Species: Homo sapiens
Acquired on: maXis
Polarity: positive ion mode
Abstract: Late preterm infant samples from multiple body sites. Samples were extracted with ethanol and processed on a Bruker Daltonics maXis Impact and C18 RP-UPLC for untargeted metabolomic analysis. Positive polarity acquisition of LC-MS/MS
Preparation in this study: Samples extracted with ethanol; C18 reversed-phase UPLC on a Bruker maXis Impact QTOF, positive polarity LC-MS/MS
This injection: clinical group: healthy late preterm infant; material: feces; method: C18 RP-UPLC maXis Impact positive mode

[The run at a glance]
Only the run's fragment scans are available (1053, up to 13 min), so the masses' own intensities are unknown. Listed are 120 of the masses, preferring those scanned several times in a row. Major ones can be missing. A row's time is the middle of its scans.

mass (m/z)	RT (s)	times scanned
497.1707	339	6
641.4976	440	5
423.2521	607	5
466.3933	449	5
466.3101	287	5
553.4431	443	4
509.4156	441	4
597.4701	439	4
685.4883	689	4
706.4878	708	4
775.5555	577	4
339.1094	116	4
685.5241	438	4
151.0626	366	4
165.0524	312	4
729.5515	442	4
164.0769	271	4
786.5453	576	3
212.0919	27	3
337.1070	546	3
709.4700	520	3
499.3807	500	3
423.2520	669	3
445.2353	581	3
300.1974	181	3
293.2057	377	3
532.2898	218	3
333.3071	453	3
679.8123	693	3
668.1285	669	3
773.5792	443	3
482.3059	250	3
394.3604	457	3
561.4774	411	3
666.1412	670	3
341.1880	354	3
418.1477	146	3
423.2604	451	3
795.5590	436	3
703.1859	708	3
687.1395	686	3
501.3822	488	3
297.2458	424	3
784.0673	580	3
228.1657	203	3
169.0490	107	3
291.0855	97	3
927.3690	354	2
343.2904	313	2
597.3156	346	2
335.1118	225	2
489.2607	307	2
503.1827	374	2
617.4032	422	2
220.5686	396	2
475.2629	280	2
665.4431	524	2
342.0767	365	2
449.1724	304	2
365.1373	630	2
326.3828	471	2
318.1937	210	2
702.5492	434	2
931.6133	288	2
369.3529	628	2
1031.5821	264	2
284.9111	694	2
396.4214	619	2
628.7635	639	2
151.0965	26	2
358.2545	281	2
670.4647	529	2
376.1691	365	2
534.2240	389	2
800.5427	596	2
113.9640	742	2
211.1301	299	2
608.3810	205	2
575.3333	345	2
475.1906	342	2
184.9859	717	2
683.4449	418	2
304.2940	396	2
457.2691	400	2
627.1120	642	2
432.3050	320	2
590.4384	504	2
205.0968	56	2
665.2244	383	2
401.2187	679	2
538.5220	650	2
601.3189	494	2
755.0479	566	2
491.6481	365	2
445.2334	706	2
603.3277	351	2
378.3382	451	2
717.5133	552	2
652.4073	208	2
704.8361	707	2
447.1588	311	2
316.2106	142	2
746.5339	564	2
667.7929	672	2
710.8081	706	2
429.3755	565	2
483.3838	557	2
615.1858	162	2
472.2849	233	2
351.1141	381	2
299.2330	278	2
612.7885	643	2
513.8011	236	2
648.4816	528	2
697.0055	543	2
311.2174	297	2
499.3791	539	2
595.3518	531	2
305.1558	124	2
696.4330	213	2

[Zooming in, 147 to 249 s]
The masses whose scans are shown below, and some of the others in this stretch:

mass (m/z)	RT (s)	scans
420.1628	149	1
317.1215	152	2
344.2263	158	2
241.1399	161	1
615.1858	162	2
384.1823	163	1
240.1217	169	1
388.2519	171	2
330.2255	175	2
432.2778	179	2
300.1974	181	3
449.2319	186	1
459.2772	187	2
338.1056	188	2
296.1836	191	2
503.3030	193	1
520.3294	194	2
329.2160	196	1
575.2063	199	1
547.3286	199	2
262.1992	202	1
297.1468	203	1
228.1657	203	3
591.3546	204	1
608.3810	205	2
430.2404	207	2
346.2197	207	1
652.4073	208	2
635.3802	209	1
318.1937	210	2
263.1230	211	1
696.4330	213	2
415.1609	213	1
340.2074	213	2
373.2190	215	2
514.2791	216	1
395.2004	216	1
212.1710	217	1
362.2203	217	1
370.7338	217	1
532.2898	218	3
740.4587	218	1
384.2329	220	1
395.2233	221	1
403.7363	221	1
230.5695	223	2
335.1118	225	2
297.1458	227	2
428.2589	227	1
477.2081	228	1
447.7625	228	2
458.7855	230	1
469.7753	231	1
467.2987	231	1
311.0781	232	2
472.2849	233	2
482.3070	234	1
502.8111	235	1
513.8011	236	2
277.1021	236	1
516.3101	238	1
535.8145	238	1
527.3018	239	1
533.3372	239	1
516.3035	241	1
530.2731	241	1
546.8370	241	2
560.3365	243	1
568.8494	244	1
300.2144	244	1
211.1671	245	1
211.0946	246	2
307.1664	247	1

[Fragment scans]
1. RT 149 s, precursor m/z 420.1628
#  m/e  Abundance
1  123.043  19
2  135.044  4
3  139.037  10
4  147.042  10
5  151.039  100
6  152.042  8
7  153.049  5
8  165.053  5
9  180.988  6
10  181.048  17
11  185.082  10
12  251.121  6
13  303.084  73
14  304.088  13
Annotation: The ion is C21H26NO8+. (p = 0.99). Likely class: Flavonoids.
Fragment ions:
  123.043 C7H7O2+
  135.044 C8H7O2+
  139.037 C7H7O3+
  147.042 C9H7O2+
  151.039 C8H7O3+
  165.053 C9H9O3+
  181.048 C9H9O4+
  303.084 C16H15O6+ loss of C5H11NO2

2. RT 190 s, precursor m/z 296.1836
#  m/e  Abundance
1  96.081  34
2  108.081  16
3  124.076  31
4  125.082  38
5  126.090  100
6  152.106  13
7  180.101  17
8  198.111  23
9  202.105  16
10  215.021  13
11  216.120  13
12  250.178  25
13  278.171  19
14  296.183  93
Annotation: The ion is C16H26NO4+. (p = 0.99).
Fragment ions:
  96.081 C6H10N+
  108.081 C7H10N+ loss of C9H16O4
  124.076 C7H10NO+ loss of C9H16O3
  126.090 C7H12NO+ loss of C9H14O3
  152.106 C9H14NO+ loss of C7H12O3
  180.101 C10H14NO2+ loss of C6H12O2
  198.111 C10H16NO3+ loss of C6H10O
  202.105 C9H16NO4+ loss of C7H10
  216.120 C10H18NO4+ loss of C6H8
  250.178 C15H24NO2+ loss of CH2O2
  278.171 C16H24NO3+ loss of H2O
  296.183 C16H26NO4+ precursor

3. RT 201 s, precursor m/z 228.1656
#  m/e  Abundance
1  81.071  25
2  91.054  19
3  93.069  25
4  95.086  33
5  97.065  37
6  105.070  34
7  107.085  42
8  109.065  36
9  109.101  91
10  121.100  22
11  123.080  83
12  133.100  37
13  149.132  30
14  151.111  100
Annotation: Ion C13H23O3+, likely [M+H]+ of C13H22O3; structure open. What was isolated is the M+1 isotope of that ion. (p = 0.74)

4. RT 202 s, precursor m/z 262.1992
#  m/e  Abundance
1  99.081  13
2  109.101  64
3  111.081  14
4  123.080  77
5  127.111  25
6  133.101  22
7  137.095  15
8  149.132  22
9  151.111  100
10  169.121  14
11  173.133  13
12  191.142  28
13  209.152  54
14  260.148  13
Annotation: Ion C13H28NO4+, likely [M+NH4]+ of C13H24O4; structure open. (p = 0.86).
Fragment ions:
  99.081 C6H11O+ loss of C7H17NO3
  109.101 C8H13+
  111.081 C7H11O+
  123.080 C8H11O+
  127.111 C8H15O+ loss of C5H13NO3
  133.101 C10H13+
  137.095 C9H13O+
  149.132 C11H17+
  151.111 C10H15O+
  169.121 C10H17O2+
  173.133 C13H17+
  191.142 C13H19O+
  209.152 C13H21O2+ loss of 2 H2O + NH3

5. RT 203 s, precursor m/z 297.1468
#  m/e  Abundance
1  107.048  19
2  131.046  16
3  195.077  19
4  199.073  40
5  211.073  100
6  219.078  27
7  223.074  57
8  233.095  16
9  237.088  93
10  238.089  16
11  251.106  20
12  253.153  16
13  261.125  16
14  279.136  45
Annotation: Ion C19H21O3+, likely [M+H]+ of C19H20O3; structure open. (p = 0.82).
Fragment ions:
  107.048 C7H7O+ loss of C12H14O2
  199.073 C13H11O2+ loss of C6H10O
  211.073 C14H11O2+ loss of C5H10O
  219.078 C16H11O+
  223.074 C15H11O2+ loss of C4H10O
  233.095 C17H13O+
  237.088 C16H13O2+ loss of C3H8O
  251.106 C17H15O2+ loss of C2H6O
  261.125 C19H17O+ loss of 2 H2O
  279.136 C19H19O2+ loss of H2O

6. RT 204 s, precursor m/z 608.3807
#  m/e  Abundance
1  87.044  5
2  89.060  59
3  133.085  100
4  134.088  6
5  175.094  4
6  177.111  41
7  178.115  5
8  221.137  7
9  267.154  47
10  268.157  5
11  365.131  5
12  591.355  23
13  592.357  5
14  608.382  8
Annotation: Tentatively HO-PEG13-OH, OCCOCCOCCOCCOCCOCCOCCOCCOCCOCCOCCOCCOCCO (C26H54O14, [M+NH4]+). (p = 0.66). Likely class: Organooxygen compounds. A better scan would help confirm this.
Fragment ions:
  87.044 C4H7O2+
  89.060 C4H9O2+
  133.085 C6H13O3+
  175.094 C8H15O4+
  177.111 C8H17O4+
  221.137 C10H21O5+
  365.131 C11H25O13+
  591.355 C26H55O14+ loss of NH3
  608.382 C26H58NO14+ precursor
Possible structures for C26H54O14 [M+NH4]+ (probability):
  HO-PEG13-OH, OCCOCCOCCOCCOCCOCCOCCOCCOCCOCCOCCOCCOCCO, p=0.66
  not listed, p=0.34

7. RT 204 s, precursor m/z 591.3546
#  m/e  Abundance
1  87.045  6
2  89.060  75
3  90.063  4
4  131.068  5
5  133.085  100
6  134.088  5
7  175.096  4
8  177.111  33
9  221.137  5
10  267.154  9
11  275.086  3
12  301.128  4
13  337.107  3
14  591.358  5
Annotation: Elutes with scan 6, and the two masses fit one molecule, C26H54O14, as [M+NH4]+ there and [M+H]+ here. Tentatively HO-PEG13-OH, OCCOCCOCCOCCOCCOCCOCCOCCOCCOCCOCCOCCOCCO (C26H54O14, [M+H]+). A better scan would help confirm this. (p = 0.65).
Fragment ions:
  87.045 C4H7O2+
  89.060 C4H9O2+
  131.068 C6H11O3+
  133.085 C6H13O3+
  175.096 C8H15O4+
  177.111 C8H17O4+
  221.137 C10H21O5+
  301.128 C14H21O7+
  591.358 C26H55O14+ precursor
Possible structures for C26H54O14 [M+H]+ (probability):
  HO-PEG13-OH, OCCOCCOCCOCCOCCOCCOCCOCCOCCOCCOCCOCCOCCO, p=0.65
  not listed, p=0.35

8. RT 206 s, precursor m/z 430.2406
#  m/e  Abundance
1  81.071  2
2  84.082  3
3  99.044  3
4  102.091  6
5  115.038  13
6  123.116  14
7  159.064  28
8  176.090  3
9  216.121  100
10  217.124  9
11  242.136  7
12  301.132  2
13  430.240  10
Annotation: Likely COC(=O)CCC(=O)OCCN1C(C)(C)CC(OC(=O)CCC(=O)OC)CC1(C)C (C21H35NO8, [M+H]+). (p = 0.78). Likely class: Carboxylic acids and derivatives.
Fragment ions:
  102.091 C5H12NO+
  115.038 C5H7O3+ (*C(=O)CCC(=O)OC)
  123.116 C9H15+
  159.064 C7H11O4+ (*CCOC(=O)CCC(=O)OC)
  216.121 C10H18NO4+
  242.136 C12H20NO4+ loss of C9H16O4
  430.240 C21H36NO8+ precursor
Possible structures for C21H35NO8 [M+H]+ (probability):
  COC(=O)CCC(=O)OCCN1C(C)(C)CC(OC(=O)CCC(=O)OC)CC1(C)C, p=0.78
  not listed, p=0.22

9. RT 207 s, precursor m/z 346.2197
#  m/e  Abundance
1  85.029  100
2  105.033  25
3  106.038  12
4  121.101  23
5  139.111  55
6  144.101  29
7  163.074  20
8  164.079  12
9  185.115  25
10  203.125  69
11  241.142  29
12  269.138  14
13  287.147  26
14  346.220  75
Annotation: Likely the lipid CAR 10:1;O2 (C17H31NO6, [M+H]+). (p = 0.75).
Fragment ions:
  85.029 C4H5O2+
  105.033 C7H5O+
  121.101 C9H13+
  139.111 C9H15O+
  144.101 C7H14NO2+
  163.074 C10H11O2+
  185.115 C10H17O3+ loss of C7H15NO3
  203.125 C10H19O4+ loss of C7H13NO2
  241.142 C13H21O4+ loss of C4H11NO2
  269.138 C14H21O5+
  287.147 C14H23O6+ loss of C3H9N
  346.220 C17H32NO6+ precursor

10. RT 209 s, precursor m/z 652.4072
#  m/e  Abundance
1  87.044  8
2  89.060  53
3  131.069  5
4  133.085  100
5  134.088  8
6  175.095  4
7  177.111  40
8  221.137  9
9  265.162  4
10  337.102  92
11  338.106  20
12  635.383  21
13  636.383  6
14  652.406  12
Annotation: Tentatively HO-PEG14-OH, OCCOCCOCCOCCOCCOCCOCCOCCOCCOCCOCCOCCOCCOCCO (C28H58O15, [M+NH4]+). (p = 0.60). Likely class: Organooxygen compounds.
Fragment ions:
  87.044 C4H7O2+
  89.060 C4H9O2+
  131.069 C6H11O3+
  133.085 C6H13O3+
  175.095 C8H15O4+
  177.111 C8H17O4+
  221.137 C10H21O5+
  635.383 C28H59O15+ loss of NH3
  636.383 C27H58NO15+ loss of CH4
  652.406 C28H62NO15+ precursor
Possible structures for C28H58O15 [M+NH4]+ (probability):
  HO-PEG14-OH, OCCOCCOCCOCCOCCOCCOCCOCCOCCOCCOCCOCCOCCOCCO, p=0.60
  not listed, p=0.40

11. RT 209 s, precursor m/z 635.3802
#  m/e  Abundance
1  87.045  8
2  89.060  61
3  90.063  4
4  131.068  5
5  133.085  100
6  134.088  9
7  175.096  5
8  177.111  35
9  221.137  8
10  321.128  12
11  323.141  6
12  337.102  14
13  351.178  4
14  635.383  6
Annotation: Appears at about the same time as scan 10, and together they fit one molecule, C28H58O15, as [M+NH4]+ there and [M+H]+ here. Likely HO-PEG14-OH, OCCOCCOCCOCCOCCOCCOCCOCCOCCOCCOCCOCCOCCOCCO (C28H58O15, [M+H]+). (p = 0.79). Likely class: Organooxygen compounds.
Fragment ions:
  87.045 C4H7O2+
  89.060 C4H9O2+ (*CCOCCO)
  131.068 C6H11O3+
  133.085 C6H13O3+ (*CCOCCOCCO)
  175.096 C8H15O4+
  177.111 C8H17O4+ (*CCOCCOCCOCCO)
  221.137 C10H21O5+ (*CCOCCOCCOCCOCCO)
  635.383 C28H59O15+ precursor
Possible structures for C28H58O15 [M+H]+ (probability):
  HO-PEG14-OH, OCCOCCOCCOCCOCCOCCOCCOCCOCCOCCOCCOCCOCCOCCO, p=0.79
  not listed, p=0.21

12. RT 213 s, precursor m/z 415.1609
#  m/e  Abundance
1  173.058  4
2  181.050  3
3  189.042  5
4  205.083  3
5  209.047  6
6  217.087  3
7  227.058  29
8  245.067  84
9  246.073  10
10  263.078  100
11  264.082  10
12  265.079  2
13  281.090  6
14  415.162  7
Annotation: Tentative composition C19H27O10+. May be an in-source fragment. (p = 0.54).
Fragment ions:
  173.058 C11H9O2+
  245.067 C10H13O7+ loss of C9H14O3
  263.078 C10H15O8+ loss of C9H12O2
  415.162 C19H27O10+ precursor

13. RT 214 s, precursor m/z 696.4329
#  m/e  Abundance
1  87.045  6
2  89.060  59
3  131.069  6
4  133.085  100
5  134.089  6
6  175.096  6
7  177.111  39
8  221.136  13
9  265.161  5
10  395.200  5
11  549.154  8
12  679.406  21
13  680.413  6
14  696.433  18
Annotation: Tentatively HO-PEG15-OH, OCCOCCOCCOCCOCCOCCOCCOCCOCCOCCOCCOCCOCCOCCOCCO (C30H62O16, [M+NH4]+). A better scan would help confirm this. (p = 0.70).
Fragment ions:
  87.045 C4H7O2+
  89.060 C4H9O2+
  131.069 C6H11O3+
  133.085 C6H13O3+
  175.096 C8H15O4+
  177.111 C8H17O4+
  221.136 C10H21O5+
  679.406 C30H63O16+ loss of NH3
  696.433 C30H66NO16+ precursor
Possible structures for C30H62O16 [M+NH4]+ (probability):
  HO-PEG15-OH, OCCOCCOCCOCCOCCOCCOCCOCCOCCOCCOCCOCCOCCOCCOCCO, p=0.70
  not listed, p=0.30

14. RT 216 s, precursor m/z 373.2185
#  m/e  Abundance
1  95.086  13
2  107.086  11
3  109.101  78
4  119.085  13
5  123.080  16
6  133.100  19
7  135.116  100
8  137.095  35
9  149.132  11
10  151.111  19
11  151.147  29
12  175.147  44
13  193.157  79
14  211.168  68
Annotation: Ion C19H33O7+, likely [M+H]+ of C19H32O7; structure open. (p = 0.97). Likely class: Fatty Acyls.
Fragment ions:
  95.086 C7H11+
  107.086 C8H11+
  109.101 C8H13+
  119.085 C9H11+
  123.080 C8H11O+
  133.100 C10H13+
  135.116 C10H15+
  137.095 C9H13O+
  149.132 C11H17+
  151.111 C10H15O+
  151.147 C11H19+
  175.147 C13H19+ loss of C6H14O7
  193.157 C13H21O+ loss of C6H12O6
  211.168 C13H23O2+ loss of C6H10O5
Possible structures for C19H32O7 [M+H]+ (probability):
  CC1=CC(=O)CC(C)(C)C1CCC(C)OC1OC(CO)C(O)C(O)C1O, p=0.12
  not listed, p=0.88

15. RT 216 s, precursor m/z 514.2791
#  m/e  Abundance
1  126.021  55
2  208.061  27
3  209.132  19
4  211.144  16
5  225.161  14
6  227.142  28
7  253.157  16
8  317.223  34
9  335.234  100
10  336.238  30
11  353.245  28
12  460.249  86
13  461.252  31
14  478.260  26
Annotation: Ion C26H44NO7S+, likely [M+H]+ of C26H43NO7S; structure open. (p = 0.79). Likely class: Steroids and steroid derivatives.
Fragment ions:
  126.021 C2H8NO3S+
  209.132 C16H17+
  225.161 C17H21+
  227.142 C16H19O+
  253.157 C18H21O+
  317.223 C24H29+
  335.234 C24H31O+
  353.245 C24H33O2+
  460.249 C26H38NO4S+ loss of 3 H2O
  478.260 C26H40NO5S+ loss of 2 H2O

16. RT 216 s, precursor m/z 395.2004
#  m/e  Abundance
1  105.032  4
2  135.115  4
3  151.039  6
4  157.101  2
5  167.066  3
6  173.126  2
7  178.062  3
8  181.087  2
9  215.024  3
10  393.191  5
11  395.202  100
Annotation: Comes out with scan 14, and together they fit one molecule, C19H32O7, as [M+H]+ there and [M+Na]+ here. That would make the ion C19H32NaO7+.
Fragment ions:
  151.039 C8H7O3+
  157.101 C12H13+
  167.066 C7H12NaO3+
  181.087 C10H13O3+
  395.202 C19H32NaO7+ precursor

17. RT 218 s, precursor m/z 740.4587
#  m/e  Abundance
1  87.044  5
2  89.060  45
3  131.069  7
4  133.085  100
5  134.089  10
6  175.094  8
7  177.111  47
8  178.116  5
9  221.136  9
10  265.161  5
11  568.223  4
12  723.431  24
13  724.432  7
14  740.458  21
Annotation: [M+NH4]+ of C32H66O17; a weak lead is HO-PEG16-OH, OCCOCCOCCOCCOCCOCCOCCOCCOCCOCCOCCOCCOCCOCCOCCOCCO or something close to it. A better scan would help confirm this. (p = 0.63).
Fragment ions:
  87.044 C4H7O2+
  89.060 C4H9O2+
  131.069 C6H11O3+
  133.085 C6H13O3+
  175.094 C8H15O4+
  177.111 C8H17O4+
  221.136 C10H21O5+
  265.161 C12H25O6+
  723.431 C32H67O17+ loss of NH3
  740.458 C32H70NO17+ precursor
Possible structures for C32H66O17 [M+NH4]+ (probability):
  HO-PEG16-OH, OCCOCCOCCOCCOCCOCCOCCOCCOCCOCCOCCOCCOCCOCCOCCOCCO, p=0.49
  not listed, p=0.51

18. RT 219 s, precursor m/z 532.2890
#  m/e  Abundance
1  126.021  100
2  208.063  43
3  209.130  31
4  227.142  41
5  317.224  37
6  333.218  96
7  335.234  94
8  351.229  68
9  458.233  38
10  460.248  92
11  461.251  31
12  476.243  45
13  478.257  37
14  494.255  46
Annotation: Tentative composition C26H46NO8S+. (p = 0.55). Likely class: Steroids and steroid derivatives.
Fragment ions:
  126.021 C2H8NO3S+
  208.063 C7H14NO4S+
  209.130 C16H17+
  227.142 C16H19O+
  317.224 C24H29+
  333.218 C24H29O+
  335.234 C24H31O+
  351.229 C24H31O2+
  460.248 C26H38NO4S+
  478.257 C26H40NO5S+ loss of 3 H2O

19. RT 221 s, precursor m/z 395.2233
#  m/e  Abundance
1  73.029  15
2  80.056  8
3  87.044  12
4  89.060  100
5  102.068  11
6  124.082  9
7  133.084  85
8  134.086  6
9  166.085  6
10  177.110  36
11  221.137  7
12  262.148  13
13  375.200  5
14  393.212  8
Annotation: Reads as magnesium adduct ion (MgC18H33N3O5+). (p = 0.52)

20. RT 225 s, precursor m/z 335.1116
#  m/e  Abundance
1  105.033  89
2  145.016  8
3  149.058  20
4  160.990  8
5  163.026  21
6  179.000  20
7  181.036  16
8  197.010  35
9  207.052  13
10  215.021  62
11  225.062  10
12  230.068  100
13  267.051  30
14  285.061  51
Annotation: Likely metal adduct ion. (p = 0.52)

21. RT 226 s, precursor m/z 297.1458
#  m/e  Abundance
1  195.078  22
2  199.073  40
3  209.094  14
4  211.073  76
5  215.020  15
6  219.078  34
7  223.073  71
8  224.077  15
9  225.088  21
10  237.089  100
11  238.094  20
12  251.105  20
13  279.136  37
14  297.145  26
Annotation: Ion C19H21O3+, likely [M+H]+ of C19H20O3; structure open. (p = 0.87).
Fragment ions:
  195.078 C14H11O+ loss of C5H10O2
  199.073 C13H11O2+ loss of C6H10O
  209.094 C15H13O+ loss of C4H8O2
  211.073 C14H11O2+ loss of C5H10O
  219.078 C16H11O+
  223.073 C15H11O2+ loss of C4H10O
  225.088 C15H13O2+ loss of C4H8O
  237.089 C16H13O2+ loss of C3H8O
  251.105 C17H15O2+ loss of C2H6O
  279.136 C19H19O2+ loss of H2O
  297.145 C19H21O3+ precursor

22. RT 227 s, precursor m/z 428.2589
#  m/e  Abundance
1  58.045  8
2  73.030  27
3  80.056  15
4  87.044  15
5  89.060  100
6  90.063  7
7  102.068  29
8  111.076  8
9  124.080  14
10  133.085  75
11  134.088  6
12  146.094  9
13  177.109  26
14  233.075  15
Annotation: Tentative composition C22H38NO7+. This spectrum alone may not be enough to confirm it. (p = 0.52).
Fragment ions:
  73.030 C3H5O2+
  87.044 C4H7O2+
  89.060 C4H9O2+
  133.085 C6H13O3+
  177.109 C8H17O4+

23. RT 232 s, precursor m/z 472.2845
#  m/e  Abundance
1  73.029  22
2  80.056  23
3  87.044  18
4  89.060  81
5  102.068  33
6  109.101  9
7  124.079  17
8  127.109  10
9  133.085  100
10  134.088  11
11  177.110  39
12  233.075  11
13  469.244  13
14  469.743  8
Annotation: Tentative composition C24H42NO8+. A better scan would help confirm this. (p = 0.73).
Fragment ions:
  73.029 C3H5O2+
  87.044 C4H7O2+
  89.060 C4H9O2+
  109.101 C8H13+
  127.109 C8H15O+
  133.085 C6H13O3+
  177.110 C8H17O4+

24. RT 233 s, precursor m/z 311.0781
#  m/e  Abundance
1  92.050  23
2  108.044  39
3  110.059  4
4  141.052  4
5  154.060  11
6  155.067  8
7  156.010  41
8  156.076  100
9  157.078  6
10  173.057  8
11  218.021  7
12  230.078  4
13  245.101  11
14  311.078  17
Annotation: Tentatively Sulfadimethoxine, COc1cc(NS(=O)(=O)c2ccc(N)cc2)nc(OC)n1 (C12H14N4O4S, [M+H]+). A better scan would help confirm this. (p = 0.62).
Fragment ions:
  92.050 C6H6N+
  108.044 C6H6NO+
  154.060 C6H8N3O2+ loss of C6H7NO2S
  156.010 C6H6NO2S+ loss of C6H9N3O2
  156.076 C6H10N3O2+ loss of C6H5NO2S
  173.057 C6H9N2O4+ loss of C6H6N2S
  245.101 C12H13N4O2+ loss of H2O2S
  311.078 C12H15N4O4S+ precursor
Possible structures for C12H14N4O4S [M+H]+ (probability):
  Sulfadimethoxine, COc1cc(NS(=O)(=O)c2ccc(N)cc2)nc(OC)n1, p=0.62
  sulphamoprine, COc1cc(OC)nc(NS(=O)(=O)c2ccc(N)cc2)n1, p=0.07
  Sulfadoxine, COc1ncnc(NS(=O)(=O)c2ccc(N)cc2)c1OC, p=0.04
  not listed, p=0.27

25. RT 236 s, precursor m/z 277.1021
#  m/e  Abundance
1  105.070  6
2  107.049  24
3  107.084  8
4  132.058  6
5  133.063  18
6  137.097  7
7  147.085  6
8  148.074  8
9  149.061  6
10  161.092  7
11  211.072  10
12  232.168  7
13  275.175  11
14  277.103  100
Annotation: Tentative composition C13H18NaO5+. A better scan would help confirm this. (p = 0.65).
Fragment ions:
  105.070 C8H9+ loss of C5H9NaO5
  107.049 C7H7O+ loss of C6H11NaO4
  137.097 C9H13O+ loss of C4H5NaO4
  149.061 C9H9O2+ loss of C4H9NaO3
  161.092 C9H14NaO+ loss of C4H4O4
  277.103 C13H18NaO5+ precursor

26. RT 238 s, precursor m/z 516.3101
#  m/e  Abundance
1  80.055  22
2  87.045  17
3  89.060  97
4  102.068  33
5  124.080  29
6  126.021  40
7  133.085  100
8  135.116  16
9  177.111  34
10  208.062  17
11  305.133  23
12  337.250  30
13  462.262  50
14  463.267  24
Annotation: Tentative composition C26H46NO9+. A better scan would help confirm this. (p = 0.67).
Fragment ions:
  87.045 C4H7O2+
  89.060 C4H9O2+
  133.085 C6H13O3+
  135.116 C10H15+
  177.111 C8H17O4+
  337.250 C24H33O+

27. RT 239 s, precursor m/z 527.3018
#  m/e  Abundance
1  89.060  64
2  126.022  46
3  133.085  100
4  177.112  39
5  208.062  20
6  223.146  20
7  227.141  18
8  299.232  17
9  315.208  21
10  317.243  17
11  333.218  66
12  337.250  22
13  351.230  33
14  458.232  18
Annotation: Tentative composition C24H47O12+. A better scan would help confirm this. (p = 0.77).
Fragment ions:
  89.060 C4H9O2+
  133.085 C6H13O3+
  177.112 C8H17O4+
  223.146 C17H19+
  227.141 C16H19O+
  317.243 C21H33O2+
Possible structures for C24H46O12 [M+H]+ (probability):
  C#COCCOCCOCCOCCOCCOCCOCCOCCOCCOCCOCCO, p=0.07
  C=C(C)C(=O)OCCOCCOCCOCCOCCOCCOCCOCCOCCOCCO, p=0.04
  not listed, p=0.89

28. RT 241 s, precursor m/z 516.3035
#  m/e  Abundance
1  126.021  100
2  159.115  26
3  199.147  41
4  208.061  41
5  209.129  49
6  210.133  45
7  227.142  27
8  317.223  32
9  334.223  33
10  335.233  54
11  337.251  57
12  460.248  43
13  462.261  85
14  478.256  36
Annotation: [M+H]+ of C26H45NO7S; a weak lead is Taurocholic acid, CC(CCC(=O)NCCS(=O)(=O)O)C1CCC2C3C(O)CC4CC(O)CCC4(C)C3CC(O)C12C or something close to it. (p = 0.59). Likely class: Steroids and steroid derivatives.
Fragment ions:
  126.021 C2H8NO3S+
  159.115 C12H15+
  199.147 C15H19+
  209.129 C16H17+
  210.133 C8H20NO5+
  227.142 C16H19O+
  317.223 C24H29+
  334.223 C16H32NO6+ loss of C10H14OS
  335.233 C24H31O+
  462.261 C26H40NO4S+ loss of 3 H2O

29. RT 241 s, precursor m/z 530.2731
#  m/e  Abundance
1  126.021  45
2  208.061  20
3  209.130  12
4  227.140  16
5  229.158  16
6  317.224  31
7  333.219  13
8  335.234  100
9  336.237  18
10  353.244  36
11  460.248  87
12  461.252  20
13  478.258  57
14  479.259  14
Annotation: Ion C26H44NO8S+, likely [M+H]+ of C26H43NO8S; structure open. (p = 0.70). Likely class: Steroids and steroid derivatives.
Fragment ions:
  126.021 C2H8NO3S+
  209.130 C16H17+
  227.140 C16H19O+
  229.158 C16H21O+
  317.224 C24H29+
  335.234 C24H31O+
  353.244 C24H33O2+

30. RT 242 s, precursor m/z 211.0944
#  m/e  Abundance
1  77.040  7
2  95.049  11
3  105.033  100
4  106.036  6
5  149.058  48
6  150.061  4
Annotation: Likely 2-(2-Hydroxyethoxy)ethyl benzoate, O=C(OCCOCCO)c1ccccc1 (C11H14O4, [M+H]+). (p = 0.75). Likely class: Benzene and substituted derivatives.
Fragment ions:
  77.040 C6H5+ phenyl
  95.049 C6H7O+ loss of C5H8O3
  105.033 C7H5O+ benzoyl
  149.058 C9H9O2+ (*CCOC(=O)c1ccccc1)
Possible structures for C11H14O4 [M+H]+ (probability):
  2-(2-Hydroxyethoxy)ethyl benzoate, O=C(OCCOCCO)c1ccccc1, p=0.75
  not listed, p=0.25

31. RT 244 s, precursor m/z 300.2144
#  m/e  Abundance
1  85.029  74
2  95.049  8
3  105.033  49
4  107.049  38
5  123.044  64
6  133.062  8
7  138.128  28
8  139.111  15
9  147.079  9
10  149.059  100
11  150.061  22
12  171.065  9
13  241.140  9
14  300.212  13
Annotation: Tentative composition C16H30NO4+. A better scan would help confirm this. (p = 0.65).
Fragment ions:
  85.029 C4H5O2+
  95.049 C6H7O+
  105.033 C7H5O+
  107.049 C7H7O+
  123.044 C7H7O2+
  133.062 C9H9O+
  138.128 C9H16N+ loss of C7H14O4
  139.111 C9H15O+ loss of C7H15NO3
  147.079 C10H11O+
  149.059 C9H9O2+
  171.065 C8H11O4+ loss of C8H19N
  241.140 C13H21O4+ loss of C3H9N
  300.212 C16H30NO4+ precursor

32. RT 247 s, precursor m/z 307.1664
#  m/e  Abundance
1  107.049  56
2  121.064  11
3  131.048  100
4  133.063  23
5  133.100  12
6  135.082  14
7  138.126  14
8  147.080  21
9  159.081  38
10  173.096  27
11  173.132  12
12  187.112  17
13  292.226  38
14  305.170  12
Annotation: Tentative composition C21H23O2+. May be an in-source fragment. (p = 0.63).
Fragment ions:
  107.049 C7H7O+
  121.064 C8H9O+ loss of C13H14O
  131.048 C9H7O+ loss of C12H16O
  133.063 C9H9O+ loss of C12H14O
  133.100 C10H13+ loss of C11H10O2
  147.080 C10H11O+ loss of C11H12O
  159.081 C11H11O+ loss of C10H12O
  173.096 C12H13O+ loss of C9H10O
  173.132 C13H17+ loss of C8H6O2
  187.112 C13H15O+ loss of C8H8O

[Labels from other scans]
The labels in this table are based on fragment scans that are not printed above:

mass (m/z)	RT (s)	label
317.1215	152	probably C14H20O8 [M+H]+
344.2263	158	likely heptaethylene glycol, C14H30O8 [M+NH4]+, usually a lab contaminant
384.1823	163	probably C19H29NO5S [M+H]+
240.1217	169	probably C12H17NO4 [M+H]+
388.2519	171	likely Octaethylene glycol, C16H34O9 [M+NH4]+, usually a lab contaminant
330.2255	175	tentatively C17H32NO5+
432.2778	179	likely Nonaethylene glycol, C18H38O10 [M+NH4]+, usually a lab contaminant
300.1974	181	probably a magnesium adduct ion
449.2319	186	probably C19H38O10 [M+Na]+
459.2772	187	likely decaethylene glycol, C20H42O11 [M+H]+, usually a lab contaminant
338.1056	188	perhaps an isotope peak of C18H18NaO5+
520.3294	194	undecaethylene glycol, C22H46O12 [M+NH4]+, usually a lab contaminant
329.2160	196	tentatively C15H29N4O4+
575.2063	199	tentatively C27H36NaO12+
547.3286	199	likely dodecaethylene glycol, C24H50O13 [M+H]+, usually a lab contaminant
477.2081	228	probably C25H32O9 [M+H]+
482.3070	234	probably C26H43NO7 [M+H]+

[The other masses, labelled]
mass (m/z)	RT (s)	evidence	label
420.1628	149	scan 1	C21H26NO8+
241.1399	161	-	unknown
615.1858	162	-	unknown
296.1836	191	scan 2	C16H26NO4+
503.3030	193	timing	probably [M+H]+ of the molecule that gives 520.3294 (undecaethylene glycol), usually a lab contaminant
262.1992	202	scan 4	probably C13H24O4 [M+NH4]+
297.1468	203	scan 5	probably C19H20O3 [M+H]+
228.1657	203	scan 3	perhaps an isotope peak of C13H23O3+
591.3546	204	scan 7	tentatively HO-PEG13-OH, C26H54O14 [M+H]+, usually a lab contaminant
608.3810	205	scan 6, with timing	probably [M+NH4]+ of the molecule that gives 591.3546 (tentatively HO-PEG13-OH), usually a lab contaminant
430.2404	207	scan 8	likely COC(=O)CCC(=O)OCCN1C(C)(C)CC(OC(=O)CCC(=O)OC)CC1(C)C, C21H35NO8 [M+H]+, usually a lab contaminant
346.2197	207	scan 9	likely CAR 10:1;O2, C17H31NO6 [M+H]+
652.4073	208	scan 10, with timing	probably [M+NH4]+ of the molecule that gives 635.3802 (likely HO-PEG14-OH), usually a lab contaminant
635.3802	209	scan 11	likely HO-PEG14-OH, C28H58O15 [M+H]+, usually a lab contaminant
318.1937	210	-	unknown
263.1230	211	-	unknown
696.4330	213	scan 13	tentatively HO-PEG15-OH, C30H62O16 [M+NH4]+, usually a lab contaminant
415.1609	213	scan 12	tentatively C19H27O10+
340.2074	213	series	likely a PEG-type polymer or detergent, in a series with steps of C2H4O
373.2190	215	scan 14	probably C19H32O7 [M+H]+
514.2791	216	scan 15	probably C26H43NO7S [M+H]+
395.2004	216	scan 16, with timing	probably [M+Na]+ of the molecule that gives 373.2190 (C19H32O7)
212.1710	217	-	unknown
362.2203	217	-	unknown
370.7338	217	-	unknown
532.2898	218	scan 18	tentatively C26H46NO8S+
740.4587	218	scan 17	tentatively HO-PEG16-OH or an isomer, C32H66O17 [M+NH4]+, usually a lab contaminant
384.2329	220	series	likely a PEG-type polymer or detergent, in a series with steps of C2H4O
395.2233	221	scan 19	probably a magnesium adduct ion
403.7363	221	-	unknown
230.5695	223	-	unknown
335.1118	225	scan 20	probably a metal adduct ion
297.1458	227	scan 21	probably C19H20O3 [M+H]+
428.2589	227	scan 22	tentatively C22H38NO7+, in a PEG-type series, so probably a contaminant
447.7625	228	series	likely a PEG-type polymer or detergent, in a series with steps of C2H4O
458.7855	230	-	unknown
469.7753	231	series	likely a PEG-type polymer or detergent, in a series with steps of C2H4O
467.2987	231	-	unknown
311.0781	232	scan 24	tentatively Sulfadimethoxine, C12H14N4O4S [M+H]+, often an added standard
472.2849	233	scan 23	tentatively C24H42NO8+, in a PEG-type series, so probably a contaminant
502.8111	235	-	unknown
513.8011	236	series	likely a PEG-type polymer or detergent, in a series with steps of C2H4O
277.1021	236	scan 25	tentatively C13H18NaO5+
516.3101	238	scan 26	tentatively C26H46NO9+, in a PEG-type series, so probably a contaminant
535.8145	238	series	likely a PEG-type polymer or detergent, in a series with steps of C2H4O
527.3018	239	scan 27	tentatively C24H47O12+
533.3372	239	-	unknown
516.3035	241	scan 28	tentatively Taurocholic acid or an isomer, C26H45NO7S [M+H]+
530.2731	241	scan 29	probably C26H43NO8S [M+H]+
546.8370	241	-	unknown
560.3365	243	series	likely a PEG-type polymer or detergent, in a series with steps of C2H4O
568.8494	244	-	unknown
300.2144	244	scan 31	tentatively C16H30NO4+
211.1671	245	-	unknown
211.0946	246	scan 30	likely 2-(2-Hydroxyethoxy)ethyl benzoate, C11H14O4 [M+H]+, usually a lab contaminant
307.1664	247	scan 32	tentatively C21H23O2+

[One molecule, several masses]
- At 194 s, 2 masses probably come from one molecule, undecaethylene glycol (C22H46O12), usually a lab contaminant: 520.3294 [M+NH4]+ and 503.3030 [M+H]+.
- At 204 s, 2 masses probably come from one molecule, tentatively HO-PEG13-OH (C26H54O14), usually a lab contaminant: 591.3546 [M+H]+ and 608.3810 [M+NH4]+.
- At 209 s, 2 masses probably come from one molecule, likely HO-PEG14-OH (C28H58O15), usually a lab contaminant: 635.3802 [M+H]+ and 652.4073 [M+NH4]+.
- At 215 s, 2 masses probably come from one molecule, C19H32O7: 373.2190 [M+H]+ and 395.2004 [M+Na]+.